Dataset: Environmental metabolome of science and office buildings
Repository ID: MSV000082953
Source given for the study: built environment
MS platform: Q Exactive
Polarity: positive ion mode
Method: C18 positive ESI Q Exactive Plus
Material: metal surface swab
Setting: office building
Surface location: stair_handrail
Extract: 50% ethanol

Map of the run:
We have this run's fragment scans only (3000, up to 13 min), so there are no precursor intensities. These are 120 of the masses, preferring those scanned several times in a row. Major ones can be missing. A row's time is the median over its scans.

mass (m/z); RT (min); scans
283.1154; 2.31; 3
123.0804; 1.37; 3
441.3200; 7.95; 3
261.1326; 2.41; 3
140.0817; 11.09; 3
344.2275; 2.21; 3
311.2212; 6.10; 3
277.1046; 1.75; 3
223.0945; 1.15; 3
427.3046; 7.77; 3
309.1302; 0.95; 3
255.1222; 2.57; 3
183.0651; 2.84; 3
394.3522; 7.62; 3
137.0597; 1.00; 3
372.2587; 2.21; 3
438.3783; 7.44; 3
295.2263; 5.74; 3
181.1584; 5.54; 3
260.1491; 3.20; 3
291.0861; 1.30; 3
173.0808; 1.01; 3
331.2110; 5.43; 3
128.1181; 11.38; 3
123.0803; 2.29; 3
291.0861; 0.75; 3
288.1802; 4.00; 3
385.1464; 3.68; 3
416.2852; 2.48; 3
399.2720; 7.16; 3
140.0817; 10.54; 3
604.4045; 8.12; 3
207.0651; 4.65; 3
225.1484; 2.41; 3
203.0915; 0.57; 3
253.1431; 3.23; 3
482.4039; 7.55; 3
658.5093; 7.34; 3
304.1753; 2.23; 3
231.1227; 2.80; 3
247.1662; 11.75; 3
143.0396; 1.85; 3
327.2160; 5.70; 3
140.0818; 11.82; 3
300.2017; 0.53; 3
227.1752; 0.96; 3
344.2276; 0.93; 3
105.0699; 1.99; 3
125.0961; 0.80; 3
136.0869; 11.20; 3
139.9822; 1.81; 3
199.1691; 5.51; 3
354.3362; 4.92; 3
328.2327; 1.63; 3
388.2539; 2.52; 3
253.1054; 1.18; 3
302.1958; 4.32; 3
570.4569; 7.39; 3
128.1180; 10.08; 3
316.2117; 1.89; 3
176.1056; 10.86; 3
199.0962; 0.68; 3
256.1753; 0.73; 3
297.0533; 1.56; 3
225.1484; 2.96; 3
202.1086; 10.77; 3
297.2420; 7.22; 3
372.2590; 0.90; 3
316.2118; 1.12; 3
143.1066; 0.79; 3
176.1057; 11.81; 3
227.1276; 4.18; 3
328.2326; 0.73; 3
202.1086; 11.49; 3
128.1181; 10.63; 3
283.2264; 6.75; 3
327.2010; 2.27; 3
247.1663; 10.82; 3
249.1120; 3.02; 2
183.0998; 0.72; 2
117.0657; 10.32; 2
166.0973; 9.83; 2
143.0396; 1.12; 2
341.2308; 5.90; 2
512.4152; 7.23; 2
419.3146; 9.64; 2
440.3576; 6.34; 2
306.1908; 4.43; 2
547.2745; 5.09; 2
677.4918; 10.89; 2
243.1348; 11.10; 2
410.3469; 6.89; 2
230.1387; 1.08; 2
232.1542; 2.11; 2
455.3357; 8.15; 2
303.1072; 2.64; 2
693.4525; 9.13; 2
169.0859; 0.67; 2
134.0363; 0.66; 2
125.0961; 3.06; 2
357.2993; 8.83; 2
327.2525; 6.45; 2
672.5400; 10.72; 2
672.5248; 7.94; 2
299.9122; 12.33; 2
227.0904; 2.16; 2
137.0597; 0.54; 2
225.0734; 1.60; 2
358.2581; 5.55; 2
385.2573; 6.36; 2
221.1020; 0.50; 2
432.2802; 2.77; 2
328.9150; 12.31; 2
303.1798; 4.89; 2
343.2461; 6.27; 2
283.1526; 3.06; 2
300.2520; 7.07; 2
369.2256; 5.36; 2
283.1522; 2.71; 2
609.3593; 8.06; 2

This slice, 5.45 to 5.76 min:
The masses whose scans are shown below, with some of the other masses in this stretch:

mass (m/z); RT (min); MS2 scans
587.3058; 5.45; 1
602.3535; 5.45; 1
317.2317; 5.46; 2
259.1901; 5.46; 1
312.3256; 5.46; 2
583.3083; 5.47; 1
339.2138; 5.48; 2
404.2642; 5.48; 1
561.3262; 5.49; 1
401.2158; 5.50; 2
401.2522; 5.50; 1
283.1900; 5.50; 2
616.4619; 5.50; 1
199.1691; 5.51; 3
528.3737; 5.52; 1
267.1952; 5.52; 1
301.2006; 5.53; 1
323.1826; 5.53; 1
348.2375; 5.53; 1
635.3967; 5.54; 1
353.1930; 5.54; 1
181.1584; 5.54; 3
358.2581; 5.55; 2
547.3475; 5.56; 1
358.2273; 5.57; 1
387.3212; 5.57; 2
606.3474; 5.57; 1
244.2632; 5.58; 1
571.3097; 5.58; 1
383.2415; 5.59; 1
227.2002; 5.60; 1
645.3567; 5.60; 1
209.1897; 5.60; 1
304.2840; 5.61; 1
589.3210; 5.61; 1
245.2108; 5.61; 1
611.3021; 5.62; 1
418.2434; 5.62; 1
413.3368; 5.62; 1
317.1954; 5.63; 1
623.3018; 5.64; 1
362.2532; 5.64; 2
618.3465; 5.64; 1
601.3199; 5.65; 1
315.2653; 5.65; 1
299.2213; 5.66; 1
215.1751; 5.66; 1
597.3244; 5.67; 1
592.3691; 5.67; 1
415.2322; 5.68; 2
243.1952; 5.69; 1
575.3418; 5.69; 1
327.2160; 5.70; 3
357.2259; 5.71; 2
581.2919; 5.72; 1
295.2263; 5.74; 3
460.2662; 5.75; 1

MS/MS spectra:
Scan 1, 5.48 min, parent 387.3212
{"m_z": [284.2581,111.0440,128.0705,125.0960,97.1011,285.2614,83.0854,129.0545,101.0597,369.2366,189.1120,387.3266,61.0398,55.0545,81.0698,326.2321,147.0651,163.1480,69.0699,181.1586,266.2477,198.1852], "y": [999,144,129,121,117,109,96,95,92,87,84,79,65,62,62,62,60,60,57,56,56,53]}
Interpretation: Ion formula probably C21H43N2O4+. Confidence 0.75.
Peaks: 55.0545 C4H7+; 69.0699 C5H9+; 81.0698 C6H9+; 83.0854 C6H11+; 97.1011 C7H13+; 101.0597 C5H9O2+; 111.0440 C6H7O2+; 125.0960 C8H13O+; 128.0705 C6H10NO2+; 129.0545 C6H9O3+; 147.0651 C6H11O4+; 163.1480 C12H19+; 181.1586 C12H21O+; 189.1120 C9H17O4+; 198.1852 C12H24NO+; 266.2477 C17H32NO+; 284.2581 C17H34NO2+

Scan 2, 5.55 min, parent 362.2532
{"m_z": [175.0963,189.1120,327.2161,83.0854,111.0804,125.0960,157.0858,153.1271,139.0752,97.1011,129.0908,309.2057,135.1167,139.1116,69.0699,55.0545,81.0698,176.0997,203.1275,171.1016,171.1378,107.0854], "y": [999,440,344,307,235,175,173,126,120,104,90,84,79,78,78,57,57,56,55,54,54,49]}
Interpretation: Likely formula C18H32O6 ([M+NH4]+, ion C18H36NO6+). Confidence 0.99.
Peaks: 55.0545 C4H7+; 69.0699 C5H9+; 81.0698 C6H9+; 83.0854 C6H11+; 97.1011 C7H13+; 107.0854 C8H11+; 111.0804 C7H11O+; 125.0960 C8H13O+; 129.0908 C7H13O2+; 135.1167 C10H15+; 139.0752 C8H11O2+; 139.1116 C9H15O+; 153.1271 C10H17O+; 157.0858 C8H13O3+; 171.1016 C9H15O3+; 171.1378 C10H19O2+; 175.0963 C8H15O4+; 189.1120 C9H17O4+; 203.1275 C10H19O4+; 309.2057 C18H29O4+ loss of 2 H2O + NH3; 327.2161 C18H31O5+ loss of H2O + NH3

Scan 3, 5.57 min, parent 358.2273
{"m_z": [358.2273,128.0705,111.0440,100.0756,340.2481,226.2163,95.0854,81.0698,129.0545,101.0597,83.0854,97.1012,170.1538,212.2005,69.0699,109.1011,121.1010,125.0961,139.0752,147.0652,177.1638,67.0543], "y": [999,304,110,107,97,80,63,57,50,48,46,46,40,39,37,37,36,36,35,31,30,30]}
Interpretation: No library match. No confident formula. Low-mass fragments fit 170.1538 C10H20NO+, 147.0652 C6H11O4+, 129.0545 C6H9O3+, 128.0705 C6H10NO2+, 125.0961 C8H13O+, 121.1010 C9H13+, 111.0440 C6H7O2+, 109.1011 C8H13+, 101.0597 C5H9O2+, 100.0756 C5H10NO+, 97.1012 C7H13+, 95.0854 C7H11+, 83.0854 C6H11+, 81.0698 C6H9+, 69.0699 C5H9+, 67.0543 C5H7+.

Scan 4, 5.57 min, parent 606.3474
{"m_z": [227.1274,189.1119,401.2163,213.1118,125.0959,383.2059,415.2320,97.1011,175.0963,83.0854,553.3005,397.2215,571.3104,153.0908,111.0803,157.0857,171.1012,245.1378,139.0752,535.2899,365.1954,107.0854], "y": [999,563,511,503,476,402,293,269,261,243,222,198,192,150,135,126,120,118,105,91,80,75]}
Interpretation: Ion formula probably C29H52NO12+.
Peaks: 83.0854 C6H11+; 97.1011 C7H13+; 107.0854 C8H11+; 111.0803 C7H11O+; 125.0959 C8H13O+; 139.0752 C8H11O2+; 153.0908 C9H13O2+; 157.0857 C8H13O3+; 171.1012 C9H15O3+; 175.0963 C8H15O4+; 189.1119 C9H17O4+; 213.1118 C11H17O4+; 227.1274 C12H19O4+; 245.1378 C12H21O5+; 383.2059 C20H31O7+; 397.2215 C21H33O7+; 401.2163 C20H33O8+; 415.2320 C21H35O8+; 535.2899 C29H43O9+; 553.3005 C29H45O10+ loss of 2 H2O + NH3; 571.3104 C29H47O11+ loss of H2O + NH3

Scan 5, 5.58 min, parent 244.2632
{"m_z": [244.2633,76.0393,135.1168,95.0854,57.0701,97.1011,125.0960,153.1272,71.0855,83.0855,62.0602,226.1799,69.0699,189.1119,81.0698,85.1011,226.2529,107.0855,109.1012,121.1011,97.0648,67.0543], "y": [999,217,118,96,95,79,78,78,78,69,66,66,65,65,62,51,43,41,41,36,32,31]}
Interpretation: The ion is C15H34NO+. This scan alone may not settle the call.

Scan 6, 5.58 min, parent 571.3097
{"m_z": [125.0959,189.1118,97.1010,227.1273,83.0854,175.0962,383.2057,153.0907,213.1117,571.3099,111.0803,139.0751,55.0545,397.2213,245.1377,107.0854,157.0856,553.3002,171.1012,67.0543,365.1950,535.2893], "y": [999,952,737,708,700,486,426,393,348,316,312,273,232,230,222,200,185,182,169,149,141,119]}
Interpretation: Likely formula C29H46O11 ([M+H]+, ion C29H47O11+). Confidence 0.76.
Peaks: 55.0545 C4H7+; 67.0543 C5H7+; 83.0854 C6H11+; 97.1010 C7H13+; 107.0854 C8H11+; 111.0803 C7H11O+; 125.0959 C8H13O+; 139.0751 C8H11O2+; 153.0907 C9H13O2+; 157.0856 C8H13O3+; 171.1012 C9H15O3+; 175.0962 C8H15O4+; 189.1118 C9H17O4+; 213.1117 C11H17O4+; 227.1273 C12H19O4+; 245.1377 C12H21O5+; 365.1950 C20H29O6+; 383.2057 C20H31O7+; 397.2213 C21H33O7+; 535.2893 C29H43O9+ loss of 2 H2O; 553.3002 C29H45O10+ loss of H2O; 571.3099 precursor

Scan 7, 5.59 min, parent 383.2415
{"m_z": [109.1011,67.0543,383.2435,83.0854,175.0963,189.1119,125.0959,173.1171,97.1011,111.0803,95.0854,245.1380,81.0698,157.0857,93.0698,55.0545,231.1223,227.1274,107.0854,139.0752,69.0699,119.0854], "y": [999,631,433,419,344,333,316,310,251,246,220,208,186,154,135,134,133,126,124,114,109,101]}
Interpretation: Formula only (level 4): ion C21H35O6+; adduct uncertain.
Peaks: 55.0545 C4H7+; 67.0543 C5H7+; 69.0699 C5H9+; 81.0698 C6H9+; 83.0854 C6H11+; 93.0698 C7H9+; 95.0854 C7H11+; 97.1011 C7H13+; 107.0854 C8H11+; 109.1011 C8H13+; 111.0803 C7H11O+; 119.0854 C9H11+; 125.0959 C8H13O+; 139.0752 C8H11O2+; 157.0857 C8H13O3+; 173.1171 C9H17O3+; 175.0963 C8H15O4+; 189.1119 C9H17O4+; 227.1274 C12H19O4+; 231.1223 C11H19O5+; 245.1380 C12H21O5+; 383.2435 precursor

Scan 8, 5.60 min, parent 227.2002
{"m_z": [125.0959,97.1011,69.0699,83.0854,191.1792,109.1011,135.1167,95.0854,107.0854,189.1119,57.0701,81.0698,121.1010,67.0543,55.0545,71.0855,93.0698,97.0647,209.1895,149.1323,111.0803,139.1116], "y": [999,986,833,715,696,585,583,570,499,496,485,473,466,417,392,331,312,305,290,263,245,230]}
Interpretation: The ion is C14H27O2+. Confidence 1.00.
Peaks: 55.0545 C4H7+; 57.0701 C4H9+; 67.0543 C5H7+; 69.0699 C5H9+; 71.0855 C5H11+; 81.0698 C6H9+; 83.0854 C6H11+; 93.0698 C7H9+; 95.0854 C7H11+; 97.0647 C6H9O+; 97.1011 C7H13+; 107.0854 C8H11+; 109.1011 C8H13+; 111.0803 C7H11O+; 121.1010 C9H13+; 125.0959 C8H13O+; 139.1116 C9H15O+ loss of C5H12O; 149.1323 C11H17+; 191.1792 C14H23+ loss of 2 H2O; 209.1895 C14H25O+ loss of H2O

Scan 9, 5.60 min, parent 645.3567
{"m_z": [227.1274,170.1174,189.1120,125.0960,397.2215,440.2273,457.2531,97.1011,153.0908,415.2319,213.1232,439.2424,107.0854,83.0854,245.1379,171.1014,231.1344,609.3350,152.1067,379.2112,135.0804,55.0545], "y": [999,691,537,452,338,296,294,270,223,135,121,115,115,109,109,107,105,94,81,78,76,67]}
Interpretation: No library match. No confident formula. Low-mass fragments fit 171.1014 C9H15O3+, 170.1174 C9H16NO2+, 152.1067 C9H14NO+, 135.0804 C9H11O+, 125.0960 C8H13O+, 107.0854 C8H11+, 97.1011 C7H13+, 83.0854 C6H11+, 55.0545 C4H7+.

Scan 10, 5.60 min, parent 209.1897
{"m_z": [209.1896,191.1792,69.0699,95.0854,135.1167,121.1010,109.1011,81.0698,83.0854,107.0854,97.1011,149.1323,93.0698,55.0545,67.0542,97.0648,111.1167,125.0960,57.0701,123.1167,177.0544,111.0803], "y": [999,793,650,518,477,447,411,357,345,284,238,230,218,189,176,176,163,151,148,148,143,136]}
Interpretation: The ion is C14H25O+. Confidence 1.00.
Peaks: 55.0545 C4H7+; 57.0701 C4H9+; 67.0542 C5H7+; 69.0699 C5H9+; 81.0698 C6H9+; 83.0854 C6H11+; 93.0698 C7H9+; 95.0854 C7H11+; 97.0648 C6H9O+; 97.1011 C7H13+; 107.0854 C8H11+; 109.1011 C8H13+; 111.0803 C7H11O+ loss of C7H14; 111.1167 C8H15+ loss of C6H10O; 121.1010 C9H13+ loss of C5H12O; 123.1167 C9H15+ loss of C5H10O; 125.0960 C8H13O+ loss of C6H12; 135.1167 C10H15+ loss of C4H10O; 149.1323 C11H17+ loss of C3H8O; 191.1792 C14H23+ loss of H2O; 209.1896 precursor

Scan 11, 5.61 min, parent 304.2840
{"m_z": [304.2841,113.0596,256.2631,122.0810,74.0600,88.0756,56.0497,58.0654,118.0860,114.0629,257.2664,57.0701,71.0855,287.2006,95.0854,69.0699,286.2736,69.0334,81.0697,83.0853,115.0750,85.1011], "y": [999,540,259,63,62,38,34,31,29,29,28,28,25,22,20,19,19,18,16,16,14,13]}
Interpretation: The ion is C17H38NO3+. Confidence 0.99. Class: Organonitrogen compounds.
Peaks: 56.0497 C3H6N+; 57.0701 C4H9+; 58.0654 C3H8N+; 71.0855 C5H11+; 74.0600 C3H8NO+; 88.0756 C4H10NO+; 113.0596 C6H9O2+; 118.0860 C5H12NO2+; 122.0810 C4H12NO3+; 256.2631 C16H34NO+ loss of CH4O2; 304.2841 precursor

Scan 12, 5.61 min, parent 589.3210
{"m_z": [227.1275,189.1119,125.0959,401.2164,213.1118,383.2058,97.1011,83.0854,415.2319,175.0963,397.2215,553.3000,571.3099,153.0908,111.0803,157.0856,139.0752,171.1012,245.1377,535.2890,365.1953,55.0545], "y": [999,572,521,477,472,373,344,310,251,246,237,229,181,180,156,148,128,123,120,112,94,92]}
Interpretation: Ion formula probably C29H49O12+.
Peaks: 55.0545 C4H7+; 83.0854 C6H11+; 97.1011 C7H13+; 111.0803 C7H11O+; 125.0959 C8H13O+; 139.0752 C8H11O2+; 153.0908 C9H13O2+; 157.0856 C8H13O3+; 171.1012 C9H15O3+; 175.0963 C8H15O4+; 189.1119 C9H17O4+; 213.1118 C11H17O4+; 227.1275 C12H19O4+; 245.1377 C12H21O5+; 365.1953 C20H29O6+; 383.2058 C20H31O7+; 397.2215 C21H33O7+; 401.2164 C20H33O8+; 415.2319 C21H35O8+; 535.2890 C29H43O9+ loss of 3 H2O; 553.3000 C29H45O10+ loss of 2 H2O; 571.3099 C29H47O11+ loss of H2O

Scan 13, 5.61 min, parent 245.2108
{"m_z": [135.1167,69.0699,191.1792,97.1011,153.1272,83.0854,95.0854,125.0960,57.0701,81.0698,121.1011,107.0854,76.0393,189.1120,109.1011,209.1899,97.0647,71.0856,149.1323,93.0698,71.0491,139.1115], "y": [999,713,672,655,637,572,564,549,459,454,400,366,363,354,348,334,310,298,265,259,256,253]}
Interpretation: Likely formula C14H28O3 ([M+H]+, ion C14H29O3+). Confidence 0.97. Class: Fatty Acyls.
Peaks: 57.0701 C4H9+; 69.0699 C5H9+; 71.0491 C4H7O+; 71.0856 C5H11+; 81.0698 C6H9+; 83.0854 C6H11+; 93.0698 C7H9+; 95.0854 C7H11+; 97.0647 C6H9O+; 97.1011 C7H13+; 107.0854 C8H11+; 109.1011 C8H13+; 121.1011 C9H13+; 125.0960 C8H13O+; 149.1323 C11H17+; 191.1792 C14H23+ loss of 3 H2O; 209.1899 C14H25O+ loss of 2 H2O
Ranked candidates for C14H28O3 [M+H]+: 14-hydroxytetradecanoate, O=C(O)CCCCCCCCCCCCCO 0.18; hydroxytetradecanoate, CCCCCCCCCCCC(O)CC(=O)O 0.06; other 0.76

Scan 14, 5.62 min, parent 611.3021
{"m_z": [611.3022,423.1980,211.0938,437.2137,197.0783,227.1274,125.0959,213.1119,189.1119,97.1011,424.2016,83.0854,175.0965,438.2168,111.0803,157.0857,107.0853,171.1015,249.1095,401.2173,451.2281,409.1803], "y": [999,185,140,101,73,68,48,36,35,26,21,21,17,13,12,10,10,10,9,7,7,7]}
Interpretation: Ion formula probably C29H48NaO12+.
Peaks: 83.0854 C6H11+; 97.1011 C7H13+; 107.0853 C8H11+; 111.0803 C7H11O+; 125.0959 C8H13O+; 157.0857 C8H13O3+; 171.1015 C9H15O3+; 175.0965 C8H15O4+; 189.1119 C9H17O4+; 197.0783 C8H14NaO4+; 211.0938 C9H16NaO4+; 213.1119 C11H17O4+; 227.1274 C12H19O4+; 249.1095 C12H18NaO4+; 423.1980 C20H32NaO8+; 437.2137 C21H34NaO8+; 611.3022 precursor

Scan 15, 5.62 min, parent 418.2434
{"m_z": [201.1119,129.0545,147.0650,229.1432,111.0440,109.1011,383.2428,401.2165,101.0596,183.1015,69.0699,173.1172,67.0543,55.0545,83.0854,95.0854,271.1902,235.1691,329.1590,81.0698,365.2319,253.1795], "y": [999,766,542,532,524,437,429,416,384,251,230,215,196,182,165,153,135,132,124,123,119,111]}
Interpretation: The ion is C20H36NO8+. This scan alone may not settle the call. Confidence 0.95.
Peaks: 55.0545 C4H7+; 67.0543 C5H7+; 69.0699 C5H9+; 81.0698 C6H9+; 83.0854 C6H11+; 95.0854 C7H11+; 101.0596 C5H9O2+; 109.1011 C8H13+; 111.0440 C6H7O2+; 129.0545 C6H9O3+; 147.0650 C6H11O4+; 173.1172 C9H17O3+; 183.1015 C10H15O3+; 201.1119 C10H17O4+; 229.1432 C12H21O4+; 235.1691 C15H23O2+; 253.1795 C15H25O3+; 271.1902 C15H27O4+; 329.1590 C16H25O7+ loss of C4H11NO; 401.2165 C20H33O8+ loss of NH3

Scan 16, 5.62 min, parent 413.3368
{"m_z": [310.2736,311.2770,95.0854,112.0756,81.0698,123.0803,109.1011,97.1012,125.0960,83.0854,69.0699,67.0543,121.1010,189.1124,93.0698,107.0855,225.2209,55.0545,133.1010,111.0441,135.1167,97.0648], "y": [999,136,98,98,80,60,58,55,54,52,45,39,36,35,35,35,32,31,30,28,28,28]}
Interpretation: Ion formula probably C23H45N2O4+. Confidence 0.76.
Peaks: 69.0699 C5H9+; 81.0698 C6H9+; 83.0854 C6H11+; 95.0854 C7H11+; 97.1012 C7H13+; 109.1011 C8H13+; 112.0756 C6H10NO+; 123.0803 C8H11O+; 125.0960 C8H13O+; 310.2736 C19H36NO2+

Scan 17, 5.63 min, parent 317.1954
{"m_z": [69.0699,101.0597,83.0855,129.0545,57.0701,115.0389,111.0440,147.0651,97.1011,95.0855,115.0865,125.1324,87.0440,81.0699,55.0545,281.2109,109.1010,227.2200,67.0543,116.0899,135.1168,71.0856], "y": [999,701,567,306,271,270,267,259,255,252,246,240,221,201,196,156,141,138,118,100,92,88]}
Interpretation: Ion formula probably C16H29O6+. Confidence 0.82.
Peaks: 55.0545 C4H7+; 57.0701 C4H9+; 67.0543 C5H7+; 69.0699 C5H9+; 71.0856 C5H11+; 81.0699 C6H9+; 83.0855 C6H11+; 87.0440 C4H7O2+; 95.0855 C7H11+; 97.1011 C7H13+; 101.0597 C5H9O2+; 109.1010 C8H13+; 111.0440 C6H7O2+; 115.0389 C5H7O3+; 125.1324 C9H17+; 129.0545 C6H9O3+; 135.1168 C10H15+; 147.0651 C6H11O4+

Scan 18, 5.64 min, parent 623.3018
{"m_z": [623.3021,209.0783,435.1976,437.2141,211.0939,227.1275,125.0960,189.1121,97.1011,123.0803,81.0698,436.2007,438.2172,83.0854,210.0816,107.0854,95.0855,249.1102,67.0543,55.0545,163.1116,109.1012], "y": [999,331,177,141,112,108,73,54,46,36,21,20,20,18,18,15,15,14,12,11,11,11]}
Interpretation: Ion formula probably C30H48NaO12+. Confidence 0.58.
Peaks: 81.0698 C6H9+; 83.0854 C6H11+; 95.0855 C7H11+; 97.1011 C7H13+; 107.0854 C8H11+; 123.0803 C8H11O+; 125.0960 C8H13O+; 189.1121 C9H17O4+; 209.0783 C9H14NaO4+; 211.0939 C9H16NaO4+; 227.1275 C12H19O4+; 249.1102 C12H18NaO4+; 435.1976 C21H32NaO8+; 437.2141 C21H34NaO8+; 623.3021 precursor

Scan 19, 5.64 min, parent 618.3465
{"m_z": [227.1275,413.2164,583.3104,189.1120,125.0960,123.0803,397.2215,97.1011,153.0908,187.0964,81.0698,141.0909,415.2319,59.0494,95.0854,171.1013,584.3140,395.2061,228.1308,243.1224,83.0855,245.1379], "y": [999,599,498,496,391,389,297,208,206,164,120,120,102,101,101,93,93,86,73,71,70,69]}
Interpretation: Ion formula probably C30H52NO12+. Another ion of the same compound would help confirm this. Confidence 0.79.
Peaks: 59.0494 C3H7O+; 81.0698 C6H9+; 83.0855 C6H11+; 95.0854 C7H11+; 97.1011 C7H13+; 123.0803 C8H11O+; 125.0960 C8H13O+; 141.0909 C8H13O2+; 153.0908 C9H13O2+; 171.1013 C9H15O3+; 187.0964 C9H15O4+; 189.1120 C9H17O4+; 227.1275 C12H19O4+; 243.1224 C12H19O5+; 245.1379 C12H21O5+; 395.2061 C21H31O7+; 397.2215 C21H33O7+; 413.2164 C21H33O8+; 415.2319 C21H35O8+; 583.3104 C30H47O11+ loss of H2O + NH3

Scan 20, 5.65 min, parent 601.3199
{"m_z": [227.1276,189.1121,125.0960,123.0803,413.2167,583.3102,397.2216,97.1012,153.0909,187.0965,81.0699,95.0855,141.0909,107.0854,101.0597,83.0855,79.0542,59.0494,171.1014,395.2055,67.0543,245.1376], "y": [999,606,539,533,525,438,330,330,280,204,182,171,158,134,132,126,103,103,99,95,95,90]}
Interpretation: Likely formula C30H48O12 ([M+H]+, ion C30H49O12+). Confidence 0.93.
Peaks: 59.0494 C3H7O+; 67.0543 C5H7+; 79.0542 C6H7+; 81.0699 C6H9+; 83.0855 C6H11+; 95.0855 C7H11+; 97.1012 C7H13+; 101.0597 C5H9O2+; 107.0854 C8H11+; 123.0803 C8H11O+; 125.0960 C8H13O+; 141.0909 C8H13O2+; 153.0909 C9H13O2+; 171.1014 C9H15O3+; 187.0965 C9H15O4+; 189.1121 C9H17O4+; 227.1276 C12H19O4+; 245.1376 C12H21O5+; 395.2055 C21H31O7+; 397.2216 C21H33O7+; 413.2167 C21H33O8+; 583.3102 C30H47O11+ loss of H2O

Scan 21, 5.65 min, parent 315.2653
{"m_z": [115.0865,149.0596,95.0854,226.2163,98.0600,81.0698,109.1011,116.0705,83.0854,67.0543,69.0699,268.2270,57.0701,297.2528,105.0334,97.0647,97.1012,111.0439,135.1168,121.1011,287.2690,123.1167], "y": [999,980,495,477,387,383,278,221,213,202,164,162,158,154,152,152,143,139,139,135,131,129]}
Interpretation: Likely formula C17H34N2O3 ([M+H]+, ion C17H35N2O3+). Confidence 0.75.
Peaks: 57.0701 C4H9+; 67.0543 C5H7+; 69.0699 C5H9+; 81.0698 C6H9+; 83.0854 C6H11+; 95.0854 C7H11+; 97.0647 C6H9O+; 97.1012 C7H13+; 98.0600 C5H8NO+; 105.0334 C7H5O+; 109.1011 C8H13+; 111.0439 C6H7O2+; 115.0865 C5H11N2O+; 116.0705 C5H10NO2+; 121.1011 C9H13+; 123.1167 C9H15+; 135.1168 C10H15+; 149.0596 C9H9O2+; 226.2163 C14H28NO+ loss of C3H7NO2; 268.2270 C16H30NO2+ loss of CH5NO; 287.2690 C16H35N2O2+ loss of CO; 297.2528 C17H33N2O2+ loss of H2O

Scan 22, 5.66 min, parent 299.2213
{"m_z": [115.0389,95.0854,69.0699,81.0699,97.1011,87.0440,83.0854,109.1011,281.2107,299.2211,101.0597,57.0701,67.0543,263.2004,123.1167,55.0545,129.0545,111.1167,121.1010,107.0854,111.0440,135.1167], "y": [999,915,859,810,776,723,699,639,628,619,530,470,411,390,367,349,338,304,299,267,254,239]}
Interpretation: Level 3: related to FA 16:1, with +CO2 (+43.9898 Da). 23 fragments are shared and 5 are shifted. That gives C17H30O4 ([M+H]+). The scaffold is a hypothesis.
Peaks: 55.0545 C4H7+; 57.0701 C4H9+; 67.0543 C5H7+; 69.0699 C5H9+; 81.0699 C6H9+; 83.0854 C6H11+; 95.0854 C7H11+; 97.1011 C7H13+; 101.0597 C5H9O2+; 107.0854 C8H11+; 109.1011 C8H13+; 111.0440 C6H7O2+; 111.1167 C8H15+; 115.0389 C5H7O3+; 121.1010 C9H13+; 123.1167 C9H15+; 129.0545 C6H9O3+; 135.1167 C10H15+; 263.2004 C17H27O2+ loss of 2 H2O; 281.2107 C17H29O3+ loss of H2O; 299.2211 precursor

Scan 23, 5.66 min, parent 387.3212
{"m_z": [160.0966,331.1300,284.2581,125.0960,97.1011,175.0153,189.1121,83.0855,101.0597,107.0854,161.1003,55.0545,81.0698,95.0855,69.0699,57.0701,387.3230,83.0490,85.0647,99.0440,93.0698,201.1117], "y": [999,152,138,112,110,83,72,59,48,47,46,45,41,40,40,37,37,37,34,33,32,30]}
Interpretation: Ion formula probably C21H43N2O4+. This scan alone may not settle the call. Confidence 0.76.
Peaks: 55.0545 C4H7+; 81.0698 C6H9+; 83.0855 C6H11+; 97.1011 C7H13+; 101.0597 C5H9O2+; 107.0854 C8H11+; 125.0960 C8H13O+; 160.0966 C7H14NO3+; 189.1121 C9H17O4+; 284.2581 C17H34NO2+; 387.3230 precursor

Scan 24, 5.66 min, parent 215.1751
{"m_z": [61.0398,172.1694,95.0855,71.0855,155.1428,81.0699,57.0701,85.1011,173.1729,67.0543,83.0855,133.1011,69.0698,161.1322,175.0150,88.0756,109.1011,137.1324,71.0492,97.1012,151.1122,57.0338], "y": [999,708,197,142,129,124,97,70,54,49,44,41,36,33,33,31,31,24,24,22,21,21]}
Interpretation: Likely N-carbamoyldecanamide, CCCCCCCCCC(=O)NC(N)=O (C11H22N2O2, [M+H]+). Confidence 0.75.
Peaks: 57.0701 C4H9+ (piece *CCCC); 67.0543 C5H7+; 71.0855 C5H11+ (piece *CCCCC); 81.0699 C6H9+; 83.0855 C6H11+; 85.1011 C6H13+ (piece *CCCCCC); 95.0855 C7H11+; 133.1011 C10H13+; 155.1428 C10H19O+ (piece *C(=O)CCCCCCCCC); 172.1694 C10H22NO+ loss of HNCO
Ranked candidates for C11H22N2O2 [M+H]+: N-carbamoyldecanamide, CCCCCCCCCC(=O)NC(N)=O 0.75; other 0.25

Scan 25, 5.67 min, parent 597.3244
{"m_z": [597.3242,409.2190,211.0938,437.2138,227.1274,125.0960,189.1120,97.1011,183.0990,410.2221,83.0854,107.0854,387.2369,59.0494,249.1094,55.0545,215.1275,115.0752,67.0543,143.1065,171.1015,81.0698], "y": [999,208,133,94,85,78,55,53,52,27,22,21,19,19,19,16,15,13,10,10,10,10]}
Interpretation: Ion formula probably C29H50NaO11+.
Peaks: 55.0545 C4H7+; 59.0494 C3H7O+; 67.0543 C5H7+; 81.0698 C6H9+; 83.0854 C6H11+; 97.1011 C7H13+; 107.0854 C8H11+; 115.0752 C6H11O2+; 125.0960 C8H13O+; 143.1065 C8H15O2+; 171.1015 C9H15O3+; 183.0990 C8H16NaO3+; 189.1120 C9H17O4+; 211.0938 C9H16NaO4+; 215.1275 C11H19O4+; 227.1274 C12H19O4+; 249.1094 C12H18NaO4+; 387.2369 C20H35O7+; 409.2190 C20H34NaO7+; 437.2138 C21H34NaO8+; 597.3242 precursor

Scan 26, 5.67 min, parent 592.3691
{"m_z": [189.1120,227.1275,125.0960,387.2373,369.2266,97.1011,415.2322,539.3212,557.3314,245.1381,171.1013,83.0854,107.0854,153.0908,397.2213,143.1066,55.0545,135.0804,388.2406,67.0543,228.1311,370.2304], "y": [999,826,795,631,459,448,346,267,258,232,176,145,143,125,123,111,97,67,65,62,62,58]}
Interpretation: Likely formula C29H50O11 ([M+NH4]+, ion C29H54NO11+). Confidence 1.00.
Peaks: 55.0545 C4H7+; 67.0543 C5H7+; 83.0854 C6H11+; 97.1011 C7H13+; 107.0854 C8H11+; 125.0960 C8H13O+; 135.0804 C9H11O+; 143.1066 C8H15O2+; 153.0908 C9H13O2+; 171.1013 C9H15O3+; 189.1120 C9H17O4+; 227.1275 C12H19O4+; 245.1381 C12H21O5+; 369.2266 C20H33O6+; 387.2373 C20H35O7+; 415.2322 C21H35O8+; 539.3212 C29H47O9+ loss of 2 H2O + NH3; 557.3314 C29H49O10+ loss of H2O + NH3

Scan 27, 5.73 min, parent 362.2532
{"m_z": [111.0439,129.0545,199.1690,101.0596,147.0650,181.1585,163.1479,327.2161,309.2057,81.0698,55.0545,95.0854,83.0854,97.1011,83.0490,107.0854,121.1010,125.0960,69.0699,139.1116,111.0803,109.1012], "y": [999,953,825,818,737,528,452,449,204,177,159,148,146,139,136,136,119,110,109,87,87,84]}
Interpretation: Likely formula C18H32O6 ([M+NH4]+, ion C18H36NO6+). Confidence 0.99. Class: Fatty Acyls.
Peaks: 55.0545 C4H7+; 69.0699 C5H9+; 81.0698 C6H9+; 83.0490 C5H7O+; 83.0854 C6H11+; 95.0854 C7H11+; 97.1011 C7H13+; 101.0596 C5H9O2+; 107.0854 C8H11+; 109.1012 C8H13+; 111.0439 C6H7O2+; 111.0803 C7H11O+; 121.1010 C9H13+; 125.0960 C8H13O+; 129.0545 C6H9O3+; 139.1116 C9H15O+; 147.0650 C6H11O4+; 163.1479 C12H19+; 181.1585 C12H21O+; 199.1690 C12H23O2+; 309.2057 C18H29O4+ loss of 2 H2O + NH3; 327.2161 C18H31O5+ loss of H2O + NH3
Ranked candidates for C18H32O6 [M+NH4]+: O=C(O)CCCCCCCCCCCOC(=O)CCCCC(=O)O (in silico) 0.12; other 0.88

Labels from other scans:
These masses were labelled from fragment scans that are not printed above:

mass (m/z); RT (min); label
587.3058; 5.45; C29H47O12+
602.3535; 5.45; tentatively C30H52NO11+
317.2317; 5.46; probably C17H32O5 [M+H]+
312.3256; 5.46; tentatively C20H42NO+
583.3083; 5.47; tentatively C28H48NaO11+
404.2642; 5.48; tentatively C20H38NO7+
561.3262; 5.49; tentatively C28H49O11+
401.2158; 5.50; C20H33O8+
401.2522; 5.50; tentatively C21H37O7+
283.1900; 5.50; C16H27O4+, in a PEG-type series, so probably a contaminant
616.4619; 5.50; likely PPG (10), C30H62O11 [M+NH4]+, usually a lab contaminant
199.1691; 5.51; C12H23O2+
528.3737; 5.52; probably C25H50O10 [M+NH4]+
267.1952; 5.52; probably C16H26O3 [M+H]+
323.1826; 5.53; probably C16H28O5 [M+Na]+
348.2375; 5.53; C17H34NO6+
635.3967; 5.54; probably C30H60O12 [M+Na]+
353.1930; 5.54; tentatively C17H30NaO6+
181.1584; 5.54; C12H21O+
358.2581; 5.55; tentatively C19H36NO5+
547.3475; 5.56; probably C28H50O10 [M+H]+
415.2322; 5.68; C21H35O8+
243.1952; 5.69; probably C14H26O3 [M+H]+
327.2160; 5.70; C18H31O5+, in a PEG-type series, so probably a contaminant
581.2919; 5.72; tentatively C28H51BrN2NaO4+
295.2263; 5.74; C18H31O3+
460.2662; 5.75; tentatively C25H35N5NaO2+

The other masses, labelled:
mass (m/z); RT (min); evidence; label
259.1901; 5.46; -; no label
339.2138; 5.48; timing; probably [M+Na]+ of the molecule that gives 317.2317 (C17H32O5)
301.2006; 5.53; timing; probably [M+H]+ of the molecule that gives 323.1826 (C16H28O5)
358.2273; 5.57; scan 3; no label
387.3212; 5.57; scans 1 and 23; tentatively C21H43N2O4+
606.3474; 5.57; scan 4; tentatively C29H52NO12+
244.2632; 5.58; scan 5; probably C15H34NO+
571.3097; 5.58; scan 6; probably C29H46O11 [M+H]+
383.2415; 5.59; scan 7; C21H35O6+
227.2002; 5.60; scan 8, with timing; probably [M+H-H2O]+ of the molecule that gives 245.2108 (C14H28O3)
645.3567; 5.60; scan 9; no label
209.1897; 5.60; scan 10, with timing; probably [M+H-2H2O]+ of the molecule that gives 245.2108 (C14H28O3)
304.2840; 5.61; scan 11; C17H38NO3+
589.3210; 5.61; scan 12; tentatively C29H49O12+
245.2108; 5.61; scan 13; probably C14H28O3 [M+H]+
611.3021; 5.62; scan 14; tentatively C29H48NaO12+
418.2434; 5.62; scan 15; probably C20H36NO8+
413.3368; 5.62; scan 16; tentatively C23H45N2O4+
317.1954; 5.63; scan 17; tentatively C16H29O6+
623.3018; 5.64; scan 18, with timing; probably [M+Na]+ of the molecule that gives 601.3199 (C30H48O12)
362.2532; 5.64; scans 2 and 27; probably C18H32O6 [M+NH4]+
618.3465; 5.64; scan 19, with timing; probably [M+NH4]+ of the molecule that gives 601.3199 (C30H48O12)
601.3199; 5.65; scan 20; probably C30H48O12 [M+H]+
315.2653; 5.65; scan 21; probably C17H34N2O3 [M+H]+
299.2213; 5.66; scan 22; probably C17H30O4 [M+H]+
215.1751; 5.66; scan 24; likely N-carbamoyldecanamide, C11H22N2O2 [M+H]+
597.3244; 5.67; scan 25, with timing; probably [M+Na]+ of the molecule that gives 592.3691 (C29H50O11)
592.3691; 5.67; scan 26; probably C29H50O11 [M+NH4]+
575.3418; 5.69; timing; probably [M+H]+ of the molecule that gives 592.3691 (C29H50O11)
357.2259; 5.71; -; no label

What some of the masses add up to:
- At 5.46 min, 2 masses probably come from one molecule, C17H32O5: 317.2317 [M+H]+ and 339.2138 [M+Na]+.
- At 5.53 min, 2 masses probably come from one molecule, C16H28O5: 323.1826 [M+Na]+ and 301.2006 [M+H]+.
- At 5.61 min, 3 masses probably come from one molecule, C14H28O3: 245.2108 [M+H]+, 227.2002 [M+H-H2O]+ and 209.1897 [M+H-2H2O]+.
- At 5.65 min, 3 masses probably come from one molecule, C30H48O12: 601.3199 [M+H]+, 623.3018 [M+Na]+ and 618.3465 [M+NH4]+.
- At 5.67 min, 3 masses probably come from one molecule, C29H50O11: 592.3691 [M+NH4]+, 575.3418 [M+H]+ and 597.3244 [M+Na]+.